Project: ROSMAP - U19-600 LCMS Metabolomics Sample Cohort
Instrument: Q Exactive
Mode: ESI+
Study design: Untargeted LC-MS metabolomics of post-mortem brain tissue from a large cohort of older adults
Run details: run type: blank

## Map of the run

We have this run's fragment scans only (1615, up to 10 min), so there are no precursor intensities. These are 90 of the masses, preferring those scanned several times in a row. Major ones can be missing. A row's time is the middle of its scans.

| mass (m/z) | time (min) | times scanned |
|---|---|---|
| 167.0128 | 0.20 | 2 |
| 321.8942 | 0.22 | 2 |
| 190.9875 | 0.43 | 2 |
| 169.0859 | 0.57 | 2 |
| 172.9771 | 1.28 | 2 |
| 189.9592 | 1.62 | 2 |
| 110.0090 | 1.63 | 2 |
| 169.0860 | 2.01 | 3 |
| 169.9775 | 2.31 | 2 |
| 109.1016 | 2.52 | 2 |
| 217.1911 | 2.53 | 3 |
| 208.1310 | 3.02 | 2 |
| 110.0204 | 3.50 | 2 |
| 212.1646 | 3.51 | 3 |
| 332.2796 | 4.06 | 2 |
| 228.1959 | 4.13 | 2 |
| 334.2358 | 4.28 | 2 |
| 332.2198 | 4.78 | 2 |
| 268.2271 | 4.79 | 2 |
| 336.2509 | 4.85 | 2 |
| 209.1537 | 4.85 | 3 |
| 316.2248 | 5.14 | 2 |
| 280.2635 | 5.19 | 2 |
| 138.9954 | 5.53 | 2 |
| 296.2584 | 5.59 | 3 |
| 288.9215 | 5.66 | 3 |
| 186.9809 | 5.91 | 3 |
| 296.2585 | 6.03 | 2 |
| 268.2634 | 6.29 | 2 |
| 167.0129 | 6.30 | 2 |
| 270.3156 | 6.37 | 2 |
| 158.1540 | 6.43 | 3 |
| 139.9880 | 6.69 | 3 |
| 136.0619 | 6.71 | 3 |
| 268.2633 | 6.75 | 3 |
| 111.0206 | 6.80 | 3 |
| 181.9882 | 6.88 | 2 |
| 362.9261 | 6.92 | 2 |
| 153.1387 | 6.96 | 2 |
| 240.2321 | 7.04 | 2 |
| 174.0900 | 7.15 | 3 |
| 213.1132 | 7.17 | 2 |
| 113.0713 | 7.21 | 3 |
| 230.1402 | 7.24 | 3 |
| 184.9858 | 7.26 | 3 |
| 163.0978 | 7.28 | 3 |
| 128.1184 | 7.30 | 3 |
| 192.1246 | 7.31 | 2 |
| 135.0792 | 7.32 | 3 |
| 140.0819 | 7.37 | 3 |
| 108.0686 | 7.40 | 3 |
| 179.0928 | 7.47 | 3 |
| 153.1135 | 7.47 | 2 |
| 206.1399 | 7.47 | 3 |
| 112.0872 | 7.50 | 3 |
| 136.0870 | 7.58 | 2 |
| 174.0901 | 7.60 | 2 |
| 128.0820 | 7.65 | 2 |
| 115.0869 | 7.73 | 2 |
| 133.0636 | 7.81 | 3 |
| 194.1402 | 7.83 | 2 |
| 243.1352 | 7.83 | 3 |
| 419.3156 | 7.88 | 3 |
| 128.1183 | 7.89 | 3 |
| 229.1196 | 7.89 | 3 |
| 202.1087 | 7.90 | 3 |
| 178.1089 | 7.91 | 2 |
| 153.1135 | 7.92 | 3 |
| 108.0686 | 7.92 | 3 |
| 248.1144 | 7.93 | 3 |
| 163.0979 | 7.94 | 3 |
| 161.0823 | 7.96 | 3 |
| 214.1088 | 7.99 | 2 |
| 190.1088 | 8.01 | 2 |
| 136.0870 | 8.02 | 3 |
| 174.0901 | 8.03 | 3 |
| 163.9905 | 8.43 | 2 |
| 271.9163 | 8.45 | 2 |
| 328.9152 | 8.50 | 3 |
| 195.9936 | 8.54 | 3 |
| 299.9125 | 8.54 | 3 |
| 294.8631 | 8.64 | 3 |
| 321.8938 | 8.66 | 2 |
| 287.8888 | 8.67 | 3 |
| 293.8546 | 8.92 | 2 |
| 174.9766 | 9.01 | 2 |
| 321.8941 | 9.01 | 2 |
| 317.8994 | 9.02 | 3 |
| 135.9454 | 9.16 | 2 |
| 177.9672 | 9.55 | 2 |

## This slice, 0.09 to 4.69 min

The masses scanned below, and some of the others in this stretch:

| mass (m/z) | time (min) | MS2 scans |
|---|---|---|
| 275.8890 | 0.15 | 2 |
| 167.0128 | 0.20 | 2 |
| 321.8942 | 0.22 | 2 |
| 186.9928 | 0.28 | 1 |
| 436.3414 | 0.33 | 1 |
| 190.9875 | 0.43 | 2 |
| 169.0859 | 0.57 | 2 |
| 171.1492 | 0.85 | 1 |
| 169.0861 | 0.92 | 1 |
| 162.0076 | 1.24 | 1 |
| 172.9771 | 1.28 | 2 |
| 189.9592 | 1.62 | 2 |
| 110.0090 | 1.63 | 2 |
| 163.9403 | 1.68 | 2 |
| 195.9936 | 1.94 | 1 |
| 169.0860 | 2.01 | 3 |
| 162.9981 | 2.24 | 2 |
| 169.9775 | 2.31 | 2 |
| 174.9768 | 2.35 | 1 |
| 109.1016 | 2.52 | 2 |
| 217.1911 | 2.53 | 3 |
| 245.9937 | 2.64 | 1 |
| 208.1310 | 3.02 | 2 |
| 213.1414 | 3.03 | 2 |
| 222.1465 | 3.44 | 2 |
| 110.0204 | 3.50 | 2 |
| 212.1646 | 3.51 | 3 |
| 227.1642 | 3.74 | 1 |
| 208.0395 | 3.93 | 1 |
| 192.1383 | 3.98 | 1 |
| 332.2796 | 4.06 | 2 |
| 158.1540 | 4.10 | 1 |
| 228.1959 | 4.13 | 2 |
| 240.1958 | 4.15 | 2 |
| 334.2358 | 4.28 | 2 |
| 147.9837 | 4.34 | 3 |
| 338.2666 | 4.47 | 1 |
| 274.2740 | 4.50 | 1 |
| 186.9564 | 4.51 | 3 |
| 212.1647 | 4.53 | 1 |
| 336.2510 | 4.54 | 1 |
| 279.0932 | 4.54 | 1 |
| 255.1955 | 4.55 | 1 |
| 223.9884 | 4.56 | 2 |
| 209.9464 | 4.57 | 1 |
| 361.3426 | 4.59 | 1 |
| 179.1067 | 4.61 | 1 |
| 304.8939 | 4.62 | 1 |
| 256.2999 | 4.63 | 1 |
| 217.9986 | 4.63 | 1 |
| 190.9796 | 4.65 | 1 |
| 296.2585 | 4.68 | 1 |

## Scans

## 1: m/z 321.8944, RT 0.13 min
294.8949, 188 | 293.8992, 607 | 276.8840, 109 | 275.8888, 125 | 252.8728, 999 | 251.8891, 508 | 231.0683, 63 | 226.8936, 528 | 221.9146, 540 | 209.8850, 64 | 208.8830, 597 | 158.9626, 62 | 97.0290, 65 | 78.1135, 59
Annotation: Likely inorganic or metal-containing ion.

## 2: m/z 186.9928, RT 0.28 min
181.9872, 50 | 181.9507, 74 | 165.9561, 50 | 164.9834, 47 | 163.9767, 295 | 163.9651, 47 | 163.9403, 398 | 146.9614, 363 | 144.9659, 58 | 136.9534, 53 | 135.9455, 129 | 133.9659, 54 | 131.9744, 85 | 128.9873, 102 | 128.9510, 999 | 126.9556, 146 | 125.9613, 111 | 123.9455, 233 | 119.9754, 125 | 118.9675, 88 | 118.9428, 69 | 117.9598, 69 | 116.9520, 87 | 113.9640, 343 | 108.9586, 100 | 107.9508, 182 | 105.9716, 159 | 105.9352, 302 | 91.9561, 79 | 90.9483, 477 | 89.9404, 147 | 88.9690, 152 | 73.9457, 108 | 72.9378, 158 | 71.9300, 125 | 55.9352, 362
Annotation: Likely inorganic or metal-containing ion.

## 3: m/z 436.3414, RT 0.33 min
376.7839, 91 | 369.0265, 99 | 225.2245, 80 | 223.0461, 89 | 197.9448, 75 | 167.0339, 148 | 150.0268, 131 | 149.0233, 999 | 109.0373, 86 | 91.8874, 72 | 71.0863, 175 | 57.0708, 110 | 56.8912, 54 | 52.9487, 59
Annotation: Formula: undetermined. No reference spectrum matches.

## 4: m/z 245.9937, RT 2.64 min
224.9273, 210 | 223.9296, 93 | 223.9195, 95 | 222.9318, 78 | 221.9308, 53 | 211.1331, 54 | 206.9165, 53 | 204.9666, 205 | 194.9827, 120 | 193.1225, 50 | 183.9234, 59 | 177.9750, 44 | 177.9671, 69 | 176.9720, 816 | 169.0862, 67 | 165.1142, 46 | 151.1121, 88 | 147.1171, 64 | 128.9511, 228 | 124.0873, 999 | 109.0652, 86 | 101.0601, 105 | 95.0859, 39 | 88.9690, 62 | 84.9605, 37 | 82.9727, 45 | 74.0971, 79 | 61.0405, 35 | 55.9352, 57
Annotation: Likely inorganic or metal-containing ion.

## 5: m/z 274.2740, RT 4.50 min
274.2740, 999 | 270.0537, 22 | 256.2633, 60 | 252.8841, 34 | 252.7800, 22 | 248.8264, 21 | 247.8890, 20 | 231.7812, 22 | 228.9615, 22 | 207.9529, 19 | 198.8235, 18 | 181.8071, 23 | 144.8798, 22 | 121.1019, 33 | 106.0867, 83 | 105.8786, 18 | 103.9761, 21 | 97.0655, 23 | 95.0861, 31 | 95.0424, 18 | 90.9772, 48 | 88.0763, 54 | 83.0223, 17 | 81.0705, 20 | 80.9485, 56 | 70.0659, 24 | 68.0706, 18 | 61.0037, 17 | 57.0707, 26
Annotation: Composition C16H36NO2+; not identified further.

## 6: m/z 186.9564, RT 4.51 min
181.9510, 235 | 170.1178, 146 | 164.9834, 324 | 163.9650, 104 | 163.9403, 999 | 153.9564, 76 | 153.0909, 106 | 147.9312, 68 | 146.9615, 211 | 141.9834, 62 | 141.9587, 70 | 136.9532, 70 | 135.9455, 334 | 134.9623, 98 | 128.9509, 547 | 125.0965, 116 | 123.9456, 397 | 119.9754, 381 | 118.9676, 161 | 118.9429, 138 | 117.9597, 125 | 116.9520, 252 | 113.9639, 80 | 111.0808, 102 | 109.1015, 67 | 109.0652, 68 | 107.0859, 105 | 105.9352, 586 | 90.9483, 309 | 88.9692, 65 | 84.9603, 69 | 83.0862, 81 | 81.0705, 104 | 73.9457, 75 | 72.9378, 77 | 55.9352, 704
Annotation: Likely inorganic or metal-containing ion.

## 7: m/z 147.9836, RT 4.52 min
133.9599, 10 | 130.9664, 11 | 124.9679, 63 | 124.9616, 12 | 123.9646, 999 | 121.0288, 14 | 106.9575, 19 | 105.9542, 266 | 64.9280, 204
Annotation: Likely inorganic or metal-containing ion.

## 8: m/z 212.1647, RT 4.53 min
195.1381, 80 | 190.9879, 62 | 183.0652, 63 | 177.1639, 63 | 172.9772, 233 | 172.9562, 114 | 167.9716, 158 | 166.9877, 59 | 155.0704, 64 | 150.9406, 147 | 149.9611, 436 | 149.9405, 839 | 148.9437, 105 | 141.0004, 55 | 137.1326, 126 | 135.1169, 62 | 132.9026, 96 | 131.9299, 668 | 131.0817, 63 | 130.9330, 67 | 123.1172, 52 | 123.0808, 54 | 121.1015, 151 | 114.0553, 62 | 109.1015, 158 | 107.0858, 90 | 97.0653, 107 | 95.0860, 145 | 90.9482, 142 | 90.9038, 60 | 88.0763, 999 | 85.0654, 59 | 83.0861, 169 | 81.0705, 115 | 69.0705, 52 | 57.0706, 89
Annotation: Composition C12H22NO2+; not identified further. Some main peaks are unassigned, so the spectrum may be mixed.

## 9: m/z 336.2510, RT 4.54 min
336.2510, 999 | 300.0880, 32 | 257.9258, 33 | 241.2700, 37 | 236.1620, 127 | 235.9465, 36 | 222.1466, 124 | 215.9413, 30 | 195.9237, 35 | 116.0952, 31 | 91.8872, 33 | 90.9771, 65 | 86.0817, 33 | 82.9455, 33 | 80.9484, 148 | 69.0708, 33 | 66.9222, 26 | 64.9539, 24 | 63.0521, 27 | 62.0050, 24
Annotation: Best ion formula, uncertain: C18H35NNaO3+. This scan alone may not settle the call.

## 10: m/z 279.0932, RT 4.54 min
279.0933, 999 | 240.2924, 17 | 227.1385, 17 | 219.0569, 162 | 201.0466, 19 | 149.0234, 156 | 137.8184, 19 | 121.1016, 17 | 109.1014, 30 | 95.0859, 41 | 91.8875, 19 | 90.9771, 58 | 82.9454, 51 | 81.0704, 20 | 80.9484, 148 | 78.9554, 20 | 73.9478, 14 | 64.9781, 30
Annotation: Composition C18H16OP+; not identified further. This scan alone may not settle the call.

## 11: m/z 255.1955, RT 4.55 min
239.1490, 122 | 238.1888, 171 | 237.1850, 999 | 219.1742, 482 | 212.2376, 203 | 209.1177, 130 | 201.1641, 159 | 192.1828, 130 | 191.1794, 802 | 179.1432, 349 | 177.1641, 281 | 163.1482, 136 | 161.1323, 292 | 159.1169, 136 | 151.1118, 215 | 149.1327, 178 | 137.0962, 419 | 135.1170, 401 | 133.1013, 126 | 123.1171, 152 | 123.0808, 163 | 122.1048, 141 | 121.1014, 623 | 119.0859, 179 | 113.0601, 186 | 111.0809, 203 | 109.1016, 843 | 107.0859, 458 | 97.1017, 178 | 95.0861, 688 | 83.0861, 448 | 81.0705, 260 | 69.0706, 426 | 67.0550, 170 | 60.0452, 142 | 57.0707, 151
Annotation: Ion C15H27O3+, likely [M+H]+ of C15H26O3; structure open.
Annotated peaks:
- 57.0707 C4H9+
- 67.0550 C5H7+
- 69.0706 C5H9+
- 81.0705 C6H9+
- 83.0861 C6H11+
- 95.0861 C7H11+
- 97.1017 C7H13+
- 107.0859 C8H11+
- 109.1016 C8H13+
- 111.0809 C7H11O+
- 113.0601 C6H9O2+
- 119.0859 C9H11+
- 121.1014 C9H13+
- 123.0808 C8H11O+
- 123.1171 C9H15+
- 133.1013 C10H13+
- 135.1170 C10H15+
- 137.0962 C9H13O+
- 149.1327 C11H17+
- 151.1118 C10H15O+
- 159.1169 C12H15+
- 161.1323 C12H17+
- 163.1482 C12H19+ loss of C3H8O3
- 177.1641 C13H21+ loss of C2H6O3
- 179.1432 C12H19O+ loss of C3H8O2
- 191.1794 C14H23+ loss of CH2O2 + H2O
- 201.1641 C15H21+ loss of 3 H2O
- 219.1742 C15H23O+ loss of 2 H2O
- 237.1850 C15H25O2+ loss of H2O

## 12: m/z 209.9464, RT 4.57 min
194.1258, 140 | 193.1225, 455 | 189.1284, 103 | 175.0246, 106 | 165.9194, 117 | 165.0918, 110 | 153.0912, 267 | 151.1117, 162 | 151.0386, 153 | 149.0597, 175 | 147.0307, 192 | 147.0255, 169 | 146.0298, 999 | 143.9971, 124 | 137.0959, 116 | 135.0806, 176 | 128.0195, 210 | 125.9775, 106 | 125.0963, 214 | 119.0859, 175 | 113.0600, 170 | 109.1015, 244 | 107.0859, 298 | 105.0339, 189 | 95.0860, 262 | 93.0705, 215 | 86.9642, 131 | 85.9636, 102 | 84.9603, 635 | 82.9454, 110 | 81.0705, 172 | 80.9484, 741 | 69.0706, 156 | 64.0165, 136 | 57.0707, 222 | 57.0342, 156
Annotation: Formula: undetermined. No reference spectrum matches.

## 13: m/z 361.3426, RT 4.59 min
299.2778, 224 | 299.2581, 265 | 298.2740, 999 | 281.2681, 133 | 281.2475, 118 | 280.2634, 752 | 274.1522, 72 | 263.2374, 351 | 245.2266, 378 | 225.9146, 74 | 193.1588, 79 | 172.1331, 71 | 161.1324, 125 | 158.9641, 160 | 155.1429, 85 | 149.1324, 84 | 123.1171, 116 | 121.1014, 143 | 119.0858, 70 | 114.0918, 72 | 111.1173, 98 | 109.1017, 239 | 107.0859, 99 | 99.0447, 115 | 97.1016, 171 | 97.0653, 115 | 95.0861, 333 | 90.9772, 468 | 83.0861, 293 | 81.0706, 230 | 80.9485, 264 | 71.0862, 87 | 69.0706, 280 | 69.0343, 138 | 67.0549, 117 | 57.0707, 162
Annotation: Formula: undetermined. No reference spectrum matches.

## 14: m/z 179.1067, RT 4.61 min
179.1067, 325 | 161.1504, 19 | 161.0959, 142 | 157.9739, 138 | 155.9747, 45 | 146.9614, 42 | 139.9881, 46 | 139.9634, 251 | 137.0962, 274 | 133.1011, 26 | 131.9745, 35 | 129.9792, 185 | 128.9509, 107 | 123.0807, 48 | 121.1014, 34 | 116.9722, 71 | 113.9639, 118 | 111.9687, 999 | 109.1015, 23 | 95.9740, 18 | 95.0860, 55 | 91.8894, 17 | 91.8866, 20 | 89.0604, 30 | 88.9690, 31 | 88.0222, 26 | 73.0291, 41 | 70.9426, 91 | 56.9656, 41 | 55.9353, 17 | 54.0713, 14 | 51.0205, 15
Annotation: Ion C11H15O2+, likely [M+H]+ of C11H14O2; structure open. Some main peaks are unassigned, so the spectrum may be mixed.

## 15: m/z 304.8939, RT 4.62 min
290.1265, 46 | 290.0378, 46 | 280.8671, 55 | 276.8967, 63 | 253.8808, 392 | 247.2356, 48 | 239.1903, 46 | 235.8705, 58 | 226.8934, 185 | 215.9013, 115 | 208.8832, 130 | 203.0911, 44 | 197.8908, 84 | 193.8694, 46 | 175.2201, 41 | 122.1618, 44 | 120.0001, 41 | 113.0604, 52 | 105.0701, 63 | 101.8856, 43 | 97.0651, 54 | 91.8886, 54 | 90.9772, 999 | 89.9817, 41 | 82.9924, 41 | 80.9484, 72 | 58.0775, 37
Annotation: Likely inorganic or metal-containing ion.

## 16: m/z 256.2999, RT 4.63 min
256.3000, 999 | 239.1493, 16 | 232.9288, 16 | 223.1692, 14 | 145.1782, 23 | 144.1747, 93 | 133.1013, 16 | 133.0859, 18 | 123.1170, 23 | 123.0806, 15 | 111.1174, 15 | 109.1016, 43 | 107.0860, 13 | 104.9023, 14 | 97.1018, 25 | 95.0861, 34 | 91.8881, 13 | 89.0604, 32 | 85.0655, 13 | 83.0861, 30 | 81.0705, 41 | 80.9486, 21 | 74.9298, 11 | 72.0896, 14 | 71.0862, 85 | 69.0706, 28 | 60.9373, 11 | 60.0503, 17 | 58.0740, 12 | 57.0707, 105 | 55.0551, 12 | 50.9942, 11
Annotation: Composition C17H38N+; not identified further.

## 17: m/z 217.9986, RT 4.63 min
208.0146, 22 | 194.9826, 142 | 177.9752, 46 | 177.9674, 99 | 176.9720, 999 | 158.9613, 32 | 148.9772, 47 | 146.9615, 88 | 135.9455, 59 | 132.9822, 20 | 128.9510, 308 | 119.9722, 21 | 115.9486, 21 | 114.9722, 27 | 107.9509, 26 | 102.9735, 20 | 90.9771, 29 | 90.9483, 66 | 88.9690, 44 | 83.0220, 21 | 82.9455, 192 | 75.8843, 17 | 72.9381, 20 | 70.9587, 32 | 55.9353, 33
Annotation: Likely inorganic or metal-containing ion.

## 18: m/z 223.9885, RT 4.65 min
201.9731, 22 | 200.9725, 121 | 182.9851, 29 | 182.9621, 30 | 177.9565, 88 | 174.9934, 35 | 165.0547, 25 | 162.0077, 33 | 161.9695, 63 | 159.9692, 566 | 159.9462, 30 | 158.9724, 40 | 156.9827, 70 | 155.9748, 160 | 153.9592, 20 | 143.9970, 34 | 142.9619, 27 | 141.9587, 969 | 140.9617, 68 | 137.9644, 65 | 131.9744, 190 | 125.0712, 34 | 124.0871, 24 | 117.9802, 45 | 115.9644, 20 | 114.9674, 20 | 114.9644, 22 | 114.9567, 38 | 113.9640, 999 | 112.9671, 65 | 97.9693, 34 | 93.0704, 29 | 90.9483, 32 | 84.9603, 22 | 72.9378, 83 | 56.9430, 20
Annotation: Likely inorganic or metal-containing ion.

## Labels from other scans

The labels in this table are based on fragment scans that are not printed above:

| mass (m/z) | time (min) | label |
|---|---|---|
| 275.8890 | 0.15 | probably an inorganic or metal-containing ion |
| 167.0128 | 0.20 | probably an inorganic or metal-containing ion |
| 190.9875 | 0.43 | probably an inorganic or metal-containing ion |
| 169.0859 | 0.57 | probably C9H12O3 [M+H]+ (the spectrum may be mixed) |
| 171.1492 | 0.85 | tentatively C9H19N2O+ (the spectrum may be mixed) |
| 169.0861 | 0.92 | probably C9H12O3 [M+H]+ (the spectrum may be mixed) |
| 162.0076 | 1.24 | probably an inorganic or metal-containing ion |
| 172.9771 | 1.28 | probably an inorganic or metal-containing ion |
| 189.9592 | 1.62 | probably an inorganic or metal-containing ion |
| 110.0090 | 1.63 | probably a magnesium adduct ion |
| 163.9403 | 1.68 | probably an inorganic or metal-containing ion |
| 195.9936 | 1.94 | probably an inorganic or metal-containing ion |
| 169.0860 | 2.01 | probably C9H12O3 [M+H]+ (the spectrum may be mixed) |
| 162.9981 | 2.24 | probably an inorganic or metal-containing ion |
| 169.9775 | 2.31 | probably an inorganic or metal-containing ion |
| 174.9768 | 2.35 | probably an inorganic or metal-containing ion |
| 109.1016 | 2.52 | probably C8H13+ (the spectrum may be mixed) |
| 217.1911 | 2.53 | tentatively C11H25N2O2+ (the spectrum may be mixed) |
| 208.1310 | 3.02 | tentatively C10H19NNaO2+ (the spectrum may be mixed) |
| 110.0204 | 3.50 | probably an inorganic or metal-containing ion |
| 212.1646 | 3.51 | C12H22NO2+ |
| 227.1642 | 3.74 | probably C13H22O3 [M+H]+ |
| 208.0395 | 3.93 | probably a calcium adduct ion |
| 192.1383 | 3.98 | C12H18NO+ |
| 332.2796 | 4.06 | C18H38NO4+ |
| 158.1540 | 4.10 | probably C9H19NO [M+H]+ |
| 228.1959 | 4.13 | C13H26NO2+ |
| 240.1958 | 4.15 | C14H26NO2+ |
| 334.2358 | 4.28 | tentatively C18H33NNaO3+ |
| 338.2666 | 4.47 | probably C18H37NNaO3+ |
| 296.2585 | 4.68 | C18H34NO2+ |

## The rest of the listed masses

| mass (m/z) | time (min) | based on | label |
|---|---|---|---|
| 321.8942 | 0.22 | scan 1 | probably an inorganic or metal-containing ion |
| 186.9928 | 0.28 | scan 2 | probably an inorganic or metal-containing ion |
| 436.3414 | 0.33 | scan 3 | not assigned |
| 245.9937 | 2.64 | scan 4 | probably an inorganic or metal-containing ion |
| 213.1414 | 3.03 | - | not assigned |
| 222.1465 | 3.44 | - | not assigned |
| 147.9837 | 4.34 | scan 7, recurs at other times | probably an inorganic or metal-containing ion (perhaps background, or a peak's tail) |
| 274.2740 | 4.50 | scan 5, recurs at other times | probably C16H36NO2+ (perhaps background, or a peak's tail) |
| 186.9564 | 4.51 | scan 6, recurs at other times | probably an inorganic or metal-containing ion (perhaps background, or a peak's tail) |
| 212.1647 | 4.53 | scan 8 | probably C12H22NO2+ (the spectrum may be mixed) |
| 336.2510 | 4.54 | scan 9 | tentatively C18H35NNaO3+ |
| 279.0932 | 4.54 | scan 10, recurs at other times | probably C18H16OP+ (perhaps background, or a peak's tail) |
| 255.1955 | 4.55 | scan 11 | probably C15H26O3 [M+H]+ |
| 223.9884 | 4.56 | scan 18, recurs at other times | probably an inorganic or metal-containing ion (perhaps background, or a peak's tail) |
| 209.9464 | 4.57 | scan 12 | not assigned |
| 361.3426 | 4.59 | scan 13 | not assigned |
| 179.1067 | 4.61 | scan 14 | probably C11H14O2 [M+H]+ (the spectrum may be mixed) |
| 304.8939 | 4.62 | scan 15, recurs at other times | probably an inorganic or metal-containing ion (perhaps background, or a peak's tail) |
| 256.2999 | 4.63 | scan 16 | probably C17H38N+ |
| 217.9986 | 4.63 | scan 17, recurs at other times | probably an inorganic or metal-containing ion (perhaps background, or a peak's tail) |
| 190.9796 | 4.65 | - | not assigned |